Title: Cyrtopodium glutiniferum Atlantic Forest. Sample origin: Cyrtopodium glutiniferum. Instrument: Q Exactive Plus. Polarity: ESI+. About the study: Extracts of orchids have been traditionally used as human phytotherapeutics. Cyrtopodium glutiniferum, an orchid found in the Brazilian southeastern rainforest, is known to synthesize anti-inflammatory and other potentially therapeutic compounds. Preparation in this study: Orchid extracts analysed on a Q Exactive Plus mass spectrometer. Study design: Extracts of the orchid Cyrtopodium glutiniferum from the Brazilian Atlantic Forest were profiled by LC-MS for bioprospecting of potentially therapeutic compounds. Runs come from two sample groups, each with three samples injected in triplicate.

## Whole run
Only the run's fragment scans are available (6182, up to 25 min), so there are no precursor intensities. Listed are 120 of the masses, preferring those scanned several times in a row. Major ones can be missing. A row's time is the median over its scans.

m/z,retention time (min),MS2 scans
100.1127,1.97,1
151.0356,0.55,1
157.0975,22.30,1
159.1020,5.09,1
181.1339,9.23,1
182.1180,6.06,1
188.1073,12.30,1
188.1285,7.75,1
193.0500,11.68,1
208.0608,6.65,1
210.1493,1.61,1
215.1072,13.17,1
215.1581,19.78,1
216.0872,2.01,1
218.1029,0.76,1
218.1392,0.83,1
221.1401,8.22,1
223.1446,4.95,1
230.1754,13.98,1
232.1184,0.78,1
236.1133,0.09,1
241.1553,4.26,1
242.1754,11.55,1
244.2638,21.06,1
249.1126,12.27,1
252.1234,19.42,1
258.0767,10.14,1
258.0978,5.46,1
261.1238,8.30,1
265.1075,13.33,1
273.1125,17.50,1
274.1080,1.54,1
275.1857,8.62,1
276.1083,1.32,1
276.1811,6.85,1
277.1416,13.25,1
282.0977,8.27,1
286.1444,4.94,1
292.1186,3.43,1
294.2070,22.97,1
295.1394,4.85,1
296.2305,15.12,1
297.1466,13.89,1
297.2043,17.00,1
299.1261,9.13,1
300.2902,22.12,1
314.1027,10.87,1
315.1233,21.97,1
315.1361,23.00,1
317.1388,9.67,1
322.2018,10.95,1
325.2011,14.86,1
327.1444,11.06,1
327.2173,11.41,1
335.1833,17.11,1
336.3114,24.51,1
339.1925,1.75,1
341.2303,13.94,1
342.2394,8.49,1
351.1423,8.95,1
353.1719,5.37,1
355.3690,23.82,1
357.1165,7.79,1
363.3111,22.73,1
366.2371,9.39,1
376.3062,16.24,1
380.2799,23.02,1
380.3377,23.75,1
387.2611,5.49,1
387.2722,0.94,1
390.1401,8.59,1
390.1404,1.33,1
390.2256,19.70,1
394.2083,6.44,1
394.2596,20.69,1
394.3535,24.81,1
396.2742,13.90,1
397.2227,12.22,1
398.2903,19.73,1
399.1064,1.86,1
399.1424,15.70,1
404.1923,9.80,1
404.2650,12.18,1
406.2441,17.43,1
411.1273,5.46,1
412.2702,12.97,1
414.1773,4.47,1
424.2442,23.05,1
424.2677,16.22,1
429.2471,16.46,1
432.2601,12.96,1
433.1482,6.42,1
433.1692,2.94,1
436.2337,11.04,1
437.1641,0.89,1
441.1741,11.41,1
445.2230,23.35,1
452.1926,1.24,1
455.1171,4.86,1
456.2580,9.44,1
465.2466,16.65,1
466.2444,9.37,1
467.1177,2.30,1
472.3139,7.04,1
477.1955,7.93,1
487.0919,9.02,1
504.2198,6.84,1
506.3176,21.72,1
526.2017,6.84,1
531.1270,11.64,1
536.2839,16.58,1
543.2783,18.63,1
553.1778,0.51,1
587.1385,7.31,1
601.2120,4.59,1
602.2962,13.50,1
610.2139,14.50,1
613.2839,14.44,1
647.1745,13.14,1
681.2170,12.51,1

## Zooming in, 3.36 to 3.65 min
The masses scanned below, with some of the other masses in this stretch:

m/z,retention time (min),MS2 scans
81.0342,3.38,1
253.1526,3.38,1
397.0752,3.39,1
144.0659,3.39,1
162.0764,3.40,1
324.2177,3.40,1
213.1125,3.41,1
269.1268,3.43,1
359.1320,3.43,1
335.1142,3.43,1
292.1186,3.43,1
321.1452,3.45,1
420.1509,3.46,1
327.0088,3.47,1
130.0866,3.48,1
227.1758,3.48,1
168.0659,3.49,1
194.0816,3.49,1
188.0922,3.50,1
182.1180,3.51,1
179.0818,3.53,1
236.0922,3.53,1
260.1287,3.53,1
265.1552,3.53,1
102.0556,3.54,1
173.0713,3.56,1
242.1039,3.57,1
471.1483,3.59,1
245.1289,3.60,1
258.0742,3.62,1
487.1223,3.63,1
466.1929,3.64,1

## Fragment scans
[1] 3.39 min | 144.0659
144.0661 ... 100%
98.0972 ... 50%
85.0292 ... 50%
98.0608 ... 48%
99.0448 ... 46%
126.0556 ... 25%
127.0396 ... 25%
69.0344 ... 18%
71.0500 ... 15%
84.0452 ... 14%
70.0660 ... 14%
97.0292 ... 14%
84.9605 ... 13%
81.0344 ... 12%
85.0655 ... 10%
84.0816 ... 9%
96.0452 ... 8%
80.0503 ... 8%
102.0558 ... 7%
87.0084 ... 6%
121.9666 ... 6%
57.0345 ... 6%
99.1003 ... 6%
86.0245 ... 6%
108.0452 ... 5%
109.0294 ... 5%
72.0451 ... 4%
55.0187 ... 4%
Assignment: Ion formula C6H10NO3+; adduct and structure open. (p = 0.99).
Peak assignments:
m/z 55.0187 C3H3O+ (loss of C3H7NO2)
m/z 57.0345 C3H5O+ (loss of C3H5NO2)
m/z 69.0344 C4H5O+ (loss of C2H5NO2)
m/z 70.0660 C4H8N+ (loss of C2H2O3)
m/z 71.0500 C4H7O+ (loss of C2H3NO2)
m/z 72.0451 C3H6NO+ (loss of C3H4O2)
m/z 80.0503 C5H6N+ (loss of CH2O2 + H2O)
m/z 81.0344 C5H5O+ (loss of CH5NO2)
m/z 84.0452 C4H6NO+ (loss of C2H4O2)
m/z 85.0292 C4H5O2+ (loss of C2H5NO)
m/z 85.0655 C5H9O+ (loss of CHNO2)
m/z 86.0245 C3H4NO2+ (loss of C3H6O)
m/z 87.0084 C3H3O3+ (loss of C3H7N)
m/z 96.0452 C5H6NO+ (loss of CH4O2)
m/z 97.0292 C5H5O2+ (loss of CH5NO)
m/z 98.0608 C5H8NO+ (loss of CH2O2)
m/z 99.0448 C5H7O2+ (loss of CH3NO)
m/z 102.0558 C4H8NO2+ (loss of C2H2O)
m/z 108.0452 C6H6NO+ (loss of 2 H2O)
m/z 109.0294 C6H5O2+ (loss of H2O + NH3)
m/z 126.0556 C6H8NO2+ (loss of H2O)
m/z 127.0396 C6H7O3+ (loss of NH3)
m/z 144.0661 C6H10NO3+ (precursor)

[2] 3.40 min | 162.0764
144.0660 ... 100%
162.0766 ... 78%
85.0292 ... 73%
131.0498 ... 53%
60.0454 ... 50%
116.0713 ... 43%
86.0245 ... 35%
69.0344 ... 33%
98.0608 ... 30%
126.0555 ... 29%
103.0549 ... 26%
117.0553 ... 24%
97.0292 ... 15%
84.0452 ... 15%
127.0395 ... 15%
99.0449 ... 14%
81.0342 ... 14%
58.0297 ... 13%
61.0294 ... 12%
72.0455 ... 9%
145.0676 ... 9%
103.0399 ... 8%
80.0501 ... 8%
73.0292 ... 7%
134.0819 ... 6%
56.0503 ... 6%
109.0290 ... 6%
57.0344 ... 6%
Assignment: Ion formula C6H12NO4+; adduct and structure open. (p = 1.00).
Peak assignments:
m/z 56.0503 C3H6N+
m/z 57.0344 C3H5O+
m/z 58.0297 C2H4NO+
m/z 60.0454 C2H6NO+
m/z 61.0294 C2H5O2+
m/z 69.0344 C4H5O+ (loss of C2H7NO3)
m/z 72.0455 C3H6NO+ (loss of C3H6O3)
m/z 73.0292 C3H5O2+ (loss of C3H7NO2)
m/z 80.0501 C5H6N+
m/z 81.0342 C5H5O+
m/z 84.0452 C4H6NO+ (loss of C2H6O3)
m/z 85.0292 C4H5O2+ (loss of C2H7NO2)
m/z 86.0245 C3H4NO2+ (loss of C3H8O2)
m/z 97.0292 C5H5O2+
m/z 98.0608 C5H8NO+ (loss of CH2O2 + H2O)
m/z 99.0449 C5H7O2+ (loss of CH5NO2)
m/z 103.0399 C4H7O3+ (loss of C2H5NO)
m/z 109.0290 C6H5O2+ (loss of 2 H2O + NH3)
m/z 116.0713 C5H10NO2+ (loss of CH2O2)
m/z 117.0553 C5H9O3+ (loss of CH3NO)
m/z 126.0555 C6H8NO2+ (loss of 2 H2O)
m/z 127.0395 C6H7O3+ (loss of H2O + NH3)
m/z 134.0819 C5H12NO3+ (loss of CO)
m/z 144.0660 C6H10NO3+ (loss of H2O)
m/z 162.0766 C6H12NO4+ (precursor)
Possible structures (probability):
2-amino-3,4,5,6-tetrahydroxyhexanal, NC(C=O)C(O)C(O)C(O)CO as [M+H-H2O]+, p=0.11
Glucosamine, NC1C(O)OC(CO)C(O)C1O as [M+H-H2O]+, p=0.05
3-amino-2,3-dideoxy-scyllo-inosose, NC1CC(=O)C(O)C(O)C1O as [M+H]+, p=0.03
none of these, p=0.81

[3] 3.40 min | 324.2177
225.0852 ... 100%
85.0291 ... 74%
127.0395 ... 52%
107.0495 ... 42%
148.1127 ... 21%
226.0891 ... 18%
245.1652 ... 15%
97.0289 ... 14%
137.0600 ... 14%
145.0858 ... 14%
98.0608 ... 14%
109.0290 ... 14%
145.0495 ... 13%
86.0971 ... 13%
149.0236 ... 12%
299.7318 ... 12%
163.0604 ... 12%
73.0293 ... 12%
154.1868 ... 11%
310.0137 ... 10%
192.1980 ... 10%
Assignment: Small ions: 148.1127 C10H14N+, 127.0395 C6H7O3+, 109.0290 C6H5O2+, 107.0495 C7H7O+, 98.0608 C5H8NO+, 97.0289 C5H5O2+, 86.0971 C5H12N+, 85.0291 C4H5O2+, 73.0293 C3H5O2+. No formula scored well. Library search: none.

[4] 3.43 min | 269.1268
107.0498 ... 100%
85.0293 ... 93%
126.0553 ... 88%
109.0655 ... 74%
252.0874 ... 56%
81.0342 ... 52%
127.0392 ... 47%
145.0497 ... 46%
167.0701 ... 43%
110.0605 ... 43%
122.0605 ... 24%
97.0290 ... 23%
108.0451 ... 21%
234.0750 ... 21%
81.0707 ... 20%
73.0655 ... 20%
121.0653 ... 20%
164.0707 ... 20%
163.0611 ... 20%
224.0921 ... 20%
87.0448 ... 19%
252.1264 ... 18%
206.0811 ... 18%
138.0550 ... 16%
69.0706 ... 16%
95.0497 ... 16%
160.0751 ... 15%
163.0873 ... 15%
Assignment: Small ions: 126.0553 C6H8NO2+, 122.0605 C7H8NO+, 121.0653 C8H9O+, 110.0605 C6H8NO+, 109.0655 C7H9O+, 108.0451 C6H6NO+, 107.0498 C7H7O+, 97.0290 C5H5O2+, 95.0497 C6H7O+, 87.0448 C4H7O2+, 85.0293 C4H5O2+, 81.0707 C6H9+, 81.0342 C5H5O+, 73.0655 C4H9O+, 69.0706 C5H9+. No formula scored well. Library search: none.

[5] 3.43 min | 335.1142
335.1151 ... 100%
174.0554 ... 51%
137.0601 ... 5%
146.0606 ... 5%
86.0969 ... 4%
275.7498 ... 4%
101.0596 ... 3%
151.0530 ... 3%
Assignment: Small ions: 86.0969 C5H12N+. Tentative formulas, best first: C18H15N4O3+, score 0.34. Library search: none.

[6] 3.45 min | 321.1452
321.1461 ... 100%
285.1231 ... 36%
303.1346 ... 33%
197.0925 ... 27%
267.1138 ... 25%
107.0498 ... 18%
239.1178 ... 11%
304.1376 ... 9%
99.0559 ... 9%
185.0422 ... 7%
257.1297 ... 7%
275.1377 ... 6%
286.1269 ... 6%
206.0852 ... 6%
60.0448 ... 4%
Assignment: Ion C16H21N2O5+, likely [M+H]+ of C16H20N2O5; structure open. (p = 0.72).
Peak assignments:
m/z 60.0448 C2H6NO+
m/z 99.0559 C4H7N2O+
m/z 107.0498 C7H7O+
m/z 197.0925 C9H13N2O3+
m/z 206.0852 C14H10N2+•
m/z 257.1297 C15H17N2O2+ (loss of CH2O2 + H2O)
m/z 267.1138 C16H15N2O2+ (loss of 3 H2O)
m/z 303.1346 C16H19N2O4+ (loss of H2O)
m/z 321.1461 C16H21N2O5+ (precursor)
Possible structures for C16H20N2O5 [M+H]+ (probability):
CCN1C(=O)C(C)(C)Oc2cc(NC(=O)CCC(=O)O)ccc21, p=0.14
Cc1ncc(CO)c(Cc2nc(C)c(O)c(CO)c2CO)c1O, p=0.14
5-(3-carboxypropanoylamino)-2-piperidin-1-ylbenzoic acid, O=C(O)CCC(=O)Nc1ccc(N2CCCCC2)c(C(=O)O)c1, p=0.09
none of these, p=0.63

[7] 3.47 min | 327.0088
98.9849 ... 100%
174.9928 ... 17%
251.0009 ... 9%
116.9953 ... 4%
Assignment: Tentative composition C9H19Cl3O4P+.

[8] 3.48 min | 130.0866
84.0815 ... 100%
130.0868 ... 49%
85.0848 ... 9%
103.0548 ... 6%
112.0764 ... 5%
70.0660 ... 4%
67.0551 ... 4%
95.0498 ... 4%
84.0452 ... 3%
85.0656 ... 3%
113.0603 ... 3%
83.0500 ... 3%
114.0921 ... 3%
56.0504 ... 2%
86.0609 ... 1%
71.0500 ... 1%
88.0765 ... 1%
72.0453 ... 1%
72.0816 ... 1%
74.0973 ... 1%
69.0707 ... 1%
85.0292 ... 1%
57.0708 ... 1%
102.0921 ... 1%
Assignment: Ion C6H12NO2+, likely [M+H]+ of C6H11NO2; structure open. (p = 0.91).
Peak assignments:
m/z 67.0551 C5H7+ (loss of CH5NO2)
m/z 70.0660 C4H8N+ (loss of C2H4O2)
m/z 84.0815 C5H10N+ (loss of CH2O2)
m/z 112.0764 C6H10NO+ (loss of H2O)
m/z 130.0868 C6H12NO2+ (precursor)

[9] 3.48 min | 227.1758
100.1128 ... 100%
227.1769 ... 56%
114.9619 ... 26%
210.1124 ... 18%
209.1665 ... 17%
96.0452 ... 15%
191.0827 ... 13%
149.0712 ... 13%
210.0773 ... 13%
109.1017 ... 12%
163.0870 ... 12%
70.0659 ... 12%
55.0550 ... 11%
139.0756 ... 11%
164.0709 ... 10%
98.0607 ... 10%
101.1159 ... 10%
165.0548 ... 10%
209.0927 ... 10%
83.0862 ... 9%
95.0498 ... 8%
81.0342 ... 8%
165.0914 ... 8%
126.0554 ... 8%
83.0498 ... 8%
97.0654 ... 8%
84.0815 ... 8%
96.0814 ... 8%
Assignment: Ion formula C12H23N2O2+; adduct and structure open. (p = 0.98).
Peak assignments:
m/z 55.0550 C4H7+
m/z 70.0659 C4H8N+
m/z 81.0342 C5H5O+
m/z 83.0498 C5H7O+
m/z 83.0862 C6H11+
m/z 84.0815 C5H10N+
m/z 95.0498 C6H7O+
m/z 96.0452 C5H6NO+
m/z 96.0814 C6H10N+
m/z 97.0654 C6H9O+
m/z 98.0607 C5H8NO+
m/z 100.1128 C6H14N+
m/z 109.1017 C8H13+
m/z 126.0554 C6H8NO2+
m/z 139.0756 C8H11O2+ (loss of C4H12N2)
m/z 209.1665 C12H21N2O+ (loss of H2O)
m/z 227.1769 C12H23N2O2+ (precursor)

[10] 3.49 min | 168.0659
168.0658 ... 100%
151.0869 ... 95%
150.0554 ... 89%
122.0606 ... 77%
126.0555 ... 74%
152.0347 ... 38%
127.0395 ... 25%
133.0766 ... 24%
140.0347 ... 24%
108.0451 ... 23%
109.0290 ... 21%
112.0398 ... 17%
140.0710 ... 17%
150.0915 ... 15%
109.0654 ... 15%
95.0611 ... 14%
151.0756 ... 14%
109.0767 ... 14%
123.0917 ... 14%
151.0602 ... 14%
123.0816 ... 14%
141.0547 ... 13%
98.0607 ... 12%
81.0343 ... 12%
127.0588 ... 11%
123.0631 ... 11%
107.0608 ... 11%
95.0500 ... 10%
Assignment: Ion C8H10NO3+, likely [M+H]+ of C8H9NO3; structure open. (p = 0.80).
Peak assignments:
m/z 81.0343 C5H5O+ (loss of C3H5NO2)
m/z 95.0500 C6H7O+ (loss of C2H3NO2)
m/z 98.0607 C5H8NO+ (loss of C3H2O2)
m/z 108.0451 C6H6NO+ (loss of C2H4O2)
m/z 109.0290 C6H5O2+ (loss of C2H5NO)
m/z 109.0654 C7H9O+ (loss of CHNO2)
m/z 112.0398 C5H6NO2+ (loss of C3H4O)
m/z 122.0606 C7H8NO+ (loss of CH2O2)
m/z 126.0555 C6H8NO2+ (loss of C2H2O)
m/z 127.0395 C6H7O3+ (loss of C2H3N)
m/z 140.0347 C6H6NO3+ (loss of C2H4)
m/z 140.0710 C7H10NO2+ (loss of CO)
m/z 141.0547 C7H9O3+ (loss of HCN)
m/z 150.0554 C8H8NO2+ (loss of H2O)
m/z 152.0347 C7H6NO3+ (loss of CH4)
m/z 168.0658 C8H10NO3+ (precursor)
Possible structures for C8H9NO3 [M+H]+ (probability):
3-Hydroxyacetaminophen, CC(=O)Nc1ccc(O)c(O)c1, p=0.12
none of these, p=0.88

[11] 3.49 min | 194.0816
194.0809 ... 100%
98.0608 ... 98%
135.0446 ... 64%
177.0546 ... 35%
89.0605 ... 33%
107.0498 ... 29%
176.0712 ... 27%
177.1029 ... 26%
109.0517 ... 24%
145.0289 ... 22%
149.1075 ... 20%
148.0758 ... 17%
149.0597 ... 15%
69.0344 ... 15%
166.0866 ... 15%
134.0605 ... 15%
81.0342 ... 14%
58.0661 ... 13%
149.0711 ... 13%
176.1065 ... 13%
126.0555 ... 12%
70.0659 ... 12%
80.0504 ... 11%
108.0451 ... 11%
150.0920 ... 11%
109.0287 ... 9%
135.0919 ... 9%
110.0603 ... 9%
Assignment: Ion formula C10H12NO3+; adduct and structure open. (p = 0.99).
Peak assignments:
m/z 58.0661 C3H8N+
m/z 69.0344 C4H5O+
m/z 70.0659 C4H8N+
m/z 80.0504 C5H6N+
m/z 81.0342 C5H5O+
m/z 89.0605 C4H9O2+
m/z 98.0608 C5H8NO+ (loss of C5H4O2)
m/z 107.0498 C7H7O+ (loss of C3H5NO2)
m/z 108.0451 C6H6NO+ (loss of C4H6O2)
m/z 109.0287 C6H5O2+ (loss of C4H7NO)
m/z 110.0603 C6H8NO+ (loss of C4H4O2)
m/z 126.0555 C6H8NO2+ (loss of C4H4O)
m/z 134.0605 C8H8NO+ (loss of C2H4O2)
m/z 135.0446 C8H7O2+ (loss of C2H5NO)
m/z 145.0289 C9H5O2+
m/z 148.0758 C9H10NO+ (loss of CH2O2)
m/z 149.0597 C9H9O2+ (loss of CH3NO)
m/z 150.0920 C9H12NO+ (loss of CO2)
m/z 166.0866 C9H12NO2+ (loss of CO)
m/z 176.0712 C10H10NO2+ (loss of H2O)
m/z 177.0546 C10H9O3+ (loss of NH3)
m/z 194.0809 C10H12NO3+ (precursor)

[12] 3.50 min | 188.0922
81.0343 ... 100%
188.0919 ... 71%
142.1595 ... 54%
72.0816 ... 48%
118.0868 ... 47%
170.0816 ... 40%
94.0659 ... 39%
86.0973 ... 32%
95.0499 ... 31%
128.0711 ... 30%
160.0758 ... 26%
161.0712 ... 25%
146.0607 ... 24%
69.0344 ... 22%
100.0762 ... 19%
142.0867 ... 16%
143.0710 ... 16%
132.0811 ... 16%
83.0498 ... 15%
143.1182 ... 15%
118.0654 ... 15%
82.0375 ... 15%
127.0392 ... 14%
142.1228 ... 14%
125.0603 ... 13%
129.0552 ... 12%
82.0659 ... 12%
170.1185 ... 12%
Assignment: Ion formula C8H14NO4+; adduct and structure open. (p = 0.99).
Peak assignments:
m/z 69.0344 C4H5O+
m/z 72.0816 C4H10N+
m/z 81.0343 C5H5O+
m/z 82.0659 C5H8N+
m/z 83.0498 C5H7O+
m/z 86.0973 C5H12N+
m/z 94.0659 C6H8N+ (loss of C2H6O4)
m/z 95.0499 C6H7O+ (loss of C2H7NO3)
m/z 100.0762 C5H10NO+ (loss of C3H4O3)
m/z 118.0868 C5H12NO2+ (loss of C3H2O2)
m/z 125.0603 C7H9O2+ (loss of CH5NO2)
m/z 127.0392 C6H7O3+ (loss of C2H7NO)
m/z 128.0711 C6H10NO2+ (loss of C2H4O2)
m/z 129.0552 C6H9O3+ (loss of C2H5NO)
m/z 142.0867 C7H12NO2+ (loss of CH2O2)
m/z 143.0710 C7H11O3+ (loss of CH3NO)
m/z 170.0816 C8H12NO3+ (loss of H2O)
m/z 188.0919 C8H14NO4+ (precursor)

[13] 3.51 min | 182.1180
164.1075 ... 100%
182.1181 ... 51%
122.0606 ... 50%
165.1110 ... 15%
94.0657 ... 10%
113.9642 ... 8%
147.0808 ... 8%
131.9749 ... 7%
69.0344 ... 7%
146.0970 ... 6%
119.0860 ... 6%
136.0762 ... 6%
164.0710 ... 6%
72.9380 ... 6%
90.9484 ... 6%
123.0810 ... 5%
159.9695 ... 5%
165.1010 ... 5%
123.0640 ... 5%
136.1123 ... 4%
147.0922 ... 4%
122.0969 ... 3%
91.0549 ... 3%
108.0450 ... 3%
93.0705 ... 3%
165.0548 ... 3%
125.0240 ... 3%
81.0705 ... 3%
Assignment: Ion C10H16NO2+, likely [M+H]+ of C10H15NO2; structure open. (p = 0.92).
Peak assignments:
m/z 69.0344 C4H5O+
m/z 94.0657 C6H8N+ (loss of C4H8O2)
m/z 119.0860 C9H11+ (loss of CH5NO2)
m/z 122.0606 C7H8NO+ (loss of C3H8O)
m/z 123.0810 C8H11O+ (loss of C2H5NO)
m/z 136.0762 C8H10NO+ (loss of C2H6O)
m/z 136.1123 C9H14N+ (loss of CH2O2)
m/z 146.0970 C10H12N+ (loss of 2 H2O)
m/z 147.0808 C10H11O+ (loss of H2O + NH3)
m/z 164.1075 C10H14NO+ (loss of H2O)
m/z 182.1181 C10H16NO2+ (precursor)

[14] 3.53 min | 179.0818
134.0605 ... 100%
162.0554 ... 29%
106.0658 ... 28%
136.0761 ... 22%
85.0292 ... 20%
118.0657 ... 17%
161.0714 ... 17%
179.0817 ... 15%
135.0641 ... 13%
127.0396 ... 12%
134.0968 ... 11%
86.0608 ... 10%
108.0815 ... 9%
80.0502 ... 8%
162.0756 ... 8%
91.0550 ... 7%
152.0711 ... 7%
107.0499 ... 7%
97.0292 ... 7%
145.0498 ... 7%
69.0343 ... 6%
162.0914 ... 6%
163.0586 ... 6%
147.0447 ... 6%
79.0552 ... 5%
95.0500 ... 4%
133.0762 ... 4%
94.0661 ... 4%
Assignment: Ion formula C9H11N2O2+; adduct and structure open. (p = 1.00).
Peak assignments:
m/z 69.0343 C4H5O+
m/z 79.0552 C6H7+
m/z 80.0502 C5H6N+ (loss of C4H5NO2)
m/z 85.0292 C4H5O2+ (loss of C5H6N2)
m/z 86.0608 C4H8NO+ (loss of C5H3NO)
m/z 91.0550 C7H7+ (loss of C2H4N2O2)
m/z 95.0500 C6H7O+ (loss of C3H4N2O)
m/z 97.0292 C5H5O2+ (loss of C4H6N2)
m/z 106.0658 C7H8N+ (loss of C2H3NO2)
m/z 107.0499 C7H7O+ (loss of C2H4N2O)
m/z 108.0815 C7H10N+ (loss of C2HNO2)
m/z 118.0657 C8H8N+ (loss of CH3NO2)
m/z 133.0762 C8H9N2+ (loss of CH2O2)
m/z 134.0605 C8H8NO+ (loss of CH3NO)
m/z 136.0761 C8H10NO+ (loss of HNCO)
m/z 152.0711 C8H10NO2+ (loss of HCN)
m/z 161.0714 C9H9N2O+ (loss of H2O)
m/z 162.0554 C9H8NO2+ (loss of NH3)
m/z 179.0817 C9H11N2O2+ (precursor)

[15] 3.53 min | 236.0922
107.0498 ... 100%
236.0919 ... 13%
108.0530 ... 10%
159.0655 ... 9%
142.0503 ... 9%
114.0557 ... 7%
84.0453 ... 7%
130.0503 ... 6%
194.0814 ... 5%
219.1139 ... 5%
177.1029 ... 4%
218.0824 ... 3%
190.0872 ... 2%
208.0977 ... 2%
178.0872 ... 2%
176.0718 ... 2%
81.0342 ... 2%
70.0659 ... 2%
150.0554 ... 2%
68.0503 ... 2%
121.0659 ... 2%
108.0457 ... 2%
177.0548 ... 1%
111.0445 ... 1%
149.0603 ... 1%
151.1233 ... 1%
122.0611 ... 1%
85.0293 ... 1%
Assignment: Ion formula C12H14NO4+; adduct and structure open. (p = 1.00).
Peak assignments:
m/z 84.0453 C4H6NO+
m/z 107.0498 C7H7O+
m/z 114.0557 C5H8NO2+
m/z 130.0503 C5H8NO3+
m/z 142.0503 C6H8NO3+ (loss of C6H6O)
m/z 159.0655 C7H11O4+ (loss of C5H3N)
m/z 194.0814 C10H12NO3+ (loss of C2H2O)
m/z 236.0919 C12H14NO4+ (precursor)

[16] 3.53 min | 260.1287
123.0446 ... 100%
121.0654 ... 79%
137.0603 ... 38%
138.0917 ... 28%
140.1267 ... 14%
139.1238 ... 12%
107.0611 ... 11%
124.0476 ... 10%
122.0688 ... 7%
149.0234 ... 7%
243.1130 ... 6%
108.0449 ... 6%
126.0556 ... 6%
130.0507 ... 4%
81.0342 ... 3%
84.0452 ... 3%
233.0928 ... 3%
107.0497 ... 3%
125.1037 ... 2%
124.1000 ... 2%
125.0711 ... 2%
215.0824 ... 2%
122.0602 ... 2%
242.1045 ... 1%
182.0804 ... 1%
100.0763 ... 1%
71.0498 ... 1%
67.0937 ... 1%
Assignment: Ion C15H18NO3+, likely [M+H]+ of C15H17NO3; structure open. (p = 0.99).
Peak assignments:
m/z 108.0449 C6H6NO+
m/z 121.0654 C8H9O+
m/z 123.0446 C7H7O2+
m/z 126.0556 C6H8NO2+
m/z 130.0507 C5H8NO3+
m/z 137.0603 C8H9O2+
m/z 138.0917 C8H12NO+
m/z 149.0234 C8H5O3+
Possible structures for C15H17NO3 [M+H]+ (probability):
Norbelladine, Oc1ccc(CCNCc2ccc(O)c(O)c2)cc1, p=0.11
none of these, p=0.89

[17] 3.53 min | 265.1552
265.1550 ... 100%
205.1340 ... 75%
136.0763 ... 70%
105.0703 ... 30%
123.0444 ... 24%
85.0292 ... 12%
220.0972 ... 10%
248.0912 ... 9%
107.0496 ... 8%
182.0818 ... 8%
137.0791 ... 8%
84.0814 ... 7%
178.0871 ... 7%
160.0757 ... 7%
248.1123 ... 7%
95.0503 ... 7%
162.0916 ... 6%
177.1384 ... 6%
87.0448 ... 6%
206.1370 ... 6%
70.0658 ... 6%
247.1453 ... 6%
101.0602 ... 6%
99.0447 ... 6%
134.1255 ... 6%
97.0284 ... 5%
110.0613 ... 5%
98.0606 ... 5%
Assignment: Ion formula C14H21N2O3+; adduct and structure open. (p = 0.99).
Peak assignments:
m/z 70.0658 C4H8N+
m/z 84.0814 C5H10N+
m/z 85.0292 C4H5O2+
m/z 87.0448 C4H7O2+
m/z 95.0503 C6H7O+
m/z 97.0284 C5H5O2+
m/z 98.0606 C5H8NO+
m/z 99.0447 C5H7O2+
m/z 101.0602 C5H9O2+
m/z 105.0703 C8H9+
m/z 107.0496 C7H7O+
m/z 110.0613 C6H8NO+
m/z 123.0444 C7H7O2+
m/z 136.0763 C8H10NO+
m/z 160.0757 C10H10NO+
m/z 162.0916 C10H12NO+
m/z 178.0871 C10H12NO2+ (loss of C4H9NO)
m/z 182.0818 C9H12NO3+ (loss of C5H9N)
m/z 205.1340 C12H17N2O+ (loss of C2H4O2)
m/z 220.0972 C12H14NO3+ (loss of C2H7N)
m/z 247.1453 C14H19N2O2+ (loss of H2O)
m/z 265.1550 C14H21N2O3+ (precursor)

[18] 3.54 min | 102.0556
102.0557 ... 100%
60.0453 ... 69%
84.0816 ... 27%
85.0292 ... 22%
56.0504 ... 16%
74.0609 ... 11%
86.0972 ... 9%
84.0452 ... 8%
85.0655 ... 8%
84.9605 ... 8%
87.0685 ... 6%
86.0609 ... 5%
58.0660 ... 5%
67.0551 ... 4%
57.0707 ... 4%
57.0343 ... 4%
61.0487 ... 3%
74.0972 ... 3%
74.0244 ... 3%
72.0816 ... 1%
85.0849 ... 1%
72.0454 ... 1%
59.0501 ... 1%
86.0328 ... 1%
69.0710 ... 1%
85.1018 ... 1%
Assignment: Ion formula C4H8NO2+; adduct and structure open. (p = 0.99).
Peak assignments:
m/z 56.0504 C3H6N+ (loss of CH2O2)
m/z 57.0343 C3H5O+ (loss of CH3NO)
m/z 58.0660 C3H8N+ (loss of CO2)
m/z 60.0453 C2H6NO+ (loss of C2H2O)
m/z 74.0609 C3H8NO+ (loss of CO)
m/z 84.0452 C4H6NO+ (loss of H2O)
m/z 85.0292 C4H5O2+ (loss of NH3)
m/z 102.0557 C4H8NO2+ (precursor)

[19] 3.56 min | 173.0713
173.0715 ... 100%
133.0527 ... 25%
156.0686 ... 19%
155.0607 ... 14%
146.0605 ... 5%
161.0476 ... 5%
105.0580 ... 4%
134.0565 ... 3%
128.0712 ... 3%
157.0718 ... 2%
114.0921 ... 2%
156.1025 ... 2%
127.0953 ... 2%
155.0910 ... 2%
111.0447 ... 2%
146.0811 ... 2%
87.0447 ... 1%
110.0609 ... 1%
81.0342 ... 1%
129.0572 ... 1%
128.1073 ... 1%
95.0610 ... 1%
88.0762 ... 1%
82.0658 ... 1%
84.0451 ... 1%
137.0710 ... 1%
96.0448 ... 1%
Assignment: Ion C10H9N2O+, likely [M+H]+ of C10H8N2O; structure open. (p = 0.95).
Peak assignments:
m/z 81.0342 C5H5O+ (loss of C5H4N2)
m/z 105.0580 C7H7N+•
m/z 133.0527 C8H7NO+•
m/z 146.0605 C9H8NO+ (loss of HCN)
m/z 155.0607 C10H7N2+ (loss of H2O)
m/z 156.0686 C10H8N2+•
m/z 173.0715 C10H9N2O+ (precursor)

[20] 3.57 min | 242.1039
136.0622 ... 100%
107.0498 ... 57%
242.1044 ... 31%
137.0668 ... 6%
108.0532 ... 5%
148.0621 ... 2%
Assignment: Ion C12H12N5O+, likely [M+H]+ of C12H11N5O; structure open. (p = 0.98). Class: Imidazopyrimidines.
Peak assignments:
m/z 107.0498 C7H7O+
m/z 136.0622 C5H6N5+
m/z 242.1044 C12H12N5O+ (precursor)

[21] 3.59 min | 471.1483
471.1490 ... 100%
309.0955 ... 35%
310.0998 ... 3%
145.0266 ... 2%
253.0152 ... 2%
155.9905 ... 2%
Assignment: Ion C19H28NaO12+, likely [M+Na]+ of C19H28O12; structure open. (p = 0.99). Class: Organooxygen compounds.
Peak assignments:
m/z 145.0266 C7H6NaO2+
m/z 309.0955 C13H18NaO7+
m/z 471.1490 C19H28NaO12+ (precursor)

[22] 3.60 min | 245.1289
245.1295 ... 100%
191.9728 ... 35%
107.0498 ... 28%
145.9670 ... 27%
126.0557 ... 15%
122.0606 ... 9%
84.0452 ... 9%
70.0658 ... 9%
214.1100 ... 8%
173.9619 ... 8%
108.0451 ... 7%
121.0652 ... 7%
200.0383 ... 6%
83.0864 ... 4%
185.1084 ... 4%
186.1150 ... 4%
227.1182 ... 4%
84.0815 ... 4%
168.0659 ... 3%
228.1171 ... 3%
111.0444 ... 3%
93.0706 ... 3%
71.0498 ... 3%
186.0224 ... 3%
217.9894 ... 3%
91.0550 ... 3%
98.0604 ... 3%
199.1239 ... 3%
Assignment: Tentative composition C14H17N2O2+. This ion alone may not settle the call. (p = 0.53).
Peak assignments:
m/z 70.0658 C4H8N+
m/z 71.0498 C4H7O+
m/z 83.0864 C6H11+
m/z 84.0452 C4H6NO+
m/z 84.0815 C5H10N+
m/z 91.0550 C7H7+
m/z 93.0706 C7H9+
m/z 98.0604 C5H8NO+
m/z 107.0498 C7H7O+
m/z 108.0451 C6H6NO+
m/z 111.0444 C6H7O2+
m/z 121.0652 C8H9O+
m/z 122.0606 C7H8NO+
m/z 126.0557 C6H8NO2+
m/z 185.1084 C12H13N2+ (loss of C2H4O2)
m/z 199.1239 C13H15N2+ (loss of CH2O2)
m/z 227.1182 C14H15N2O+ (loss of H2O)
m/z 245.1295 C14H17N2O2+ (precursor)

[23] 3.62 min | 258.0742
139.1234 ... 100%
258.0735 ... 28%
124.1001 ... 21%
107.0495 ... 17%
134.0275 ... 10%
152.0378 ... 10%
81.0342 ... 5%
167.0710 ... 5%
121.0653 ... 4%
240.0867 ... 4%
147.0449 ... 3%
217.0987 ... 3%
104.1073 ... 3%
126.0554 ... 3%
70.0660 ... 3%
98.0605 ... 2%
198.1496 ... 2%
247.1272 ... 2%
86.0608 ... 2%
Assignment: Ion formula C12H13NNaO4+; adduct and structure open. This ion alone may not settle the call. Much of the strong signal is not assigned to this ion.

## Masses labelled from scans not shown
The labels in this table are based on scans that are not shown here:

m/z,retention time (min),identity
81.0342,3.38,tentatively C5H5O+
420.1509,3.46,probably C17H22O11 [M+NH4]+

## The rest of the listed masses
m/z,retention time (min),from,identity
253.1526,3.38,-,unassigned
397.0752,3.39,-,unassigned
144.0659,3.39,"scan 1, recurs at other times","C6H10NO3+ (perhaps background, or a peak's tail)"
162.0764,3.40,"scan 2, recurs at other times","C6H12NO4+ (perhaps background, or a peak's tail)"
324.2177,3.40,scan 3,unassigned
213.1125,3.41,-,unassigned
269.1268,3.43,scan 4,unassigned
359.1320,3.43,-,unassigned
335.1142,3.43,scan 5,unassigned
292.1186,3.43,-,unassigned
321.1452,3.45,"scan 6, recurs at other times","probably C16H20N2O5 [M+H]+ (perhaps background, or a peak's tail)"
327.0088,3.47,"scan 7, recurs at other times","tentatively C9H19Cl3O4P+ (perhaps background, or a peak's tail)"
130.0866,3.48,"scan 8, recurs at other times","probably C6H11NO2 [M+H]+ (perhaps background, or a peak's tail)"
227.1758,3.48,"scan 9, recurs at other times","C12H23N2O2+ (perhaps background, or a peak's tail)"
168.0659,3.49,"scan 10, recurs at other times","probably C8H9NO3 [M+H]+ (perhaps background, or a peak's tail)"
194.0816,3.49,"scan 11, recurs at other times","C10H12NO3+ (perhaps background, or a peak's tail)"
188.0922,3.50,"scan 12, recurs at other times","C8H14NO4+ (perhaps background, or a peak's tail)"
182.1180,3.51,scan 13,probably C10H15NO2 [M+H]+
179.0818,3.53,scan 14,C9H11N2O2+
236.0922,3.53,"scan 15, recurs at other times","C12H14NO4+ (perhaps background, or a peak's tail)"
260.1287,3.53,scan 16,probably C15H17NO3 [M+H]+
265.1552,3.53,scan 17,C14H21N2O3+
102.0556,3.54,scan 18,C4H8NO2+
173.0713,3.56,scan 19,probably C10H8N2O [M+H]+
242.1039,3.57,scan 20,probably C12H11N5O [M+H]+
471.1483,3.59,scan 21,probably C19H28O12 [M+Na]+
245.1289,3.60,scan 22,tentatively C14H17N2O2+
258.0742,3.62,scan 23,probably C12H13NNaO4+ (the spectrum may be mixed)
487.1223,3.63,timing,probably [M+K]+ of the molecule that gives 471.1483 (C19H28O12)
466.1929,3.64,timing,probably [M+NH4]+ of the molecule that gives 471.1483 (C19H28O12)

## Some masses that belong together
- At 3.59 min, 3 masses probably come from one molecule, C19H28O12: 471.1483 [M+Na]+, 466.1929 [M+NH4]+ and 487.1223 [M+K]+.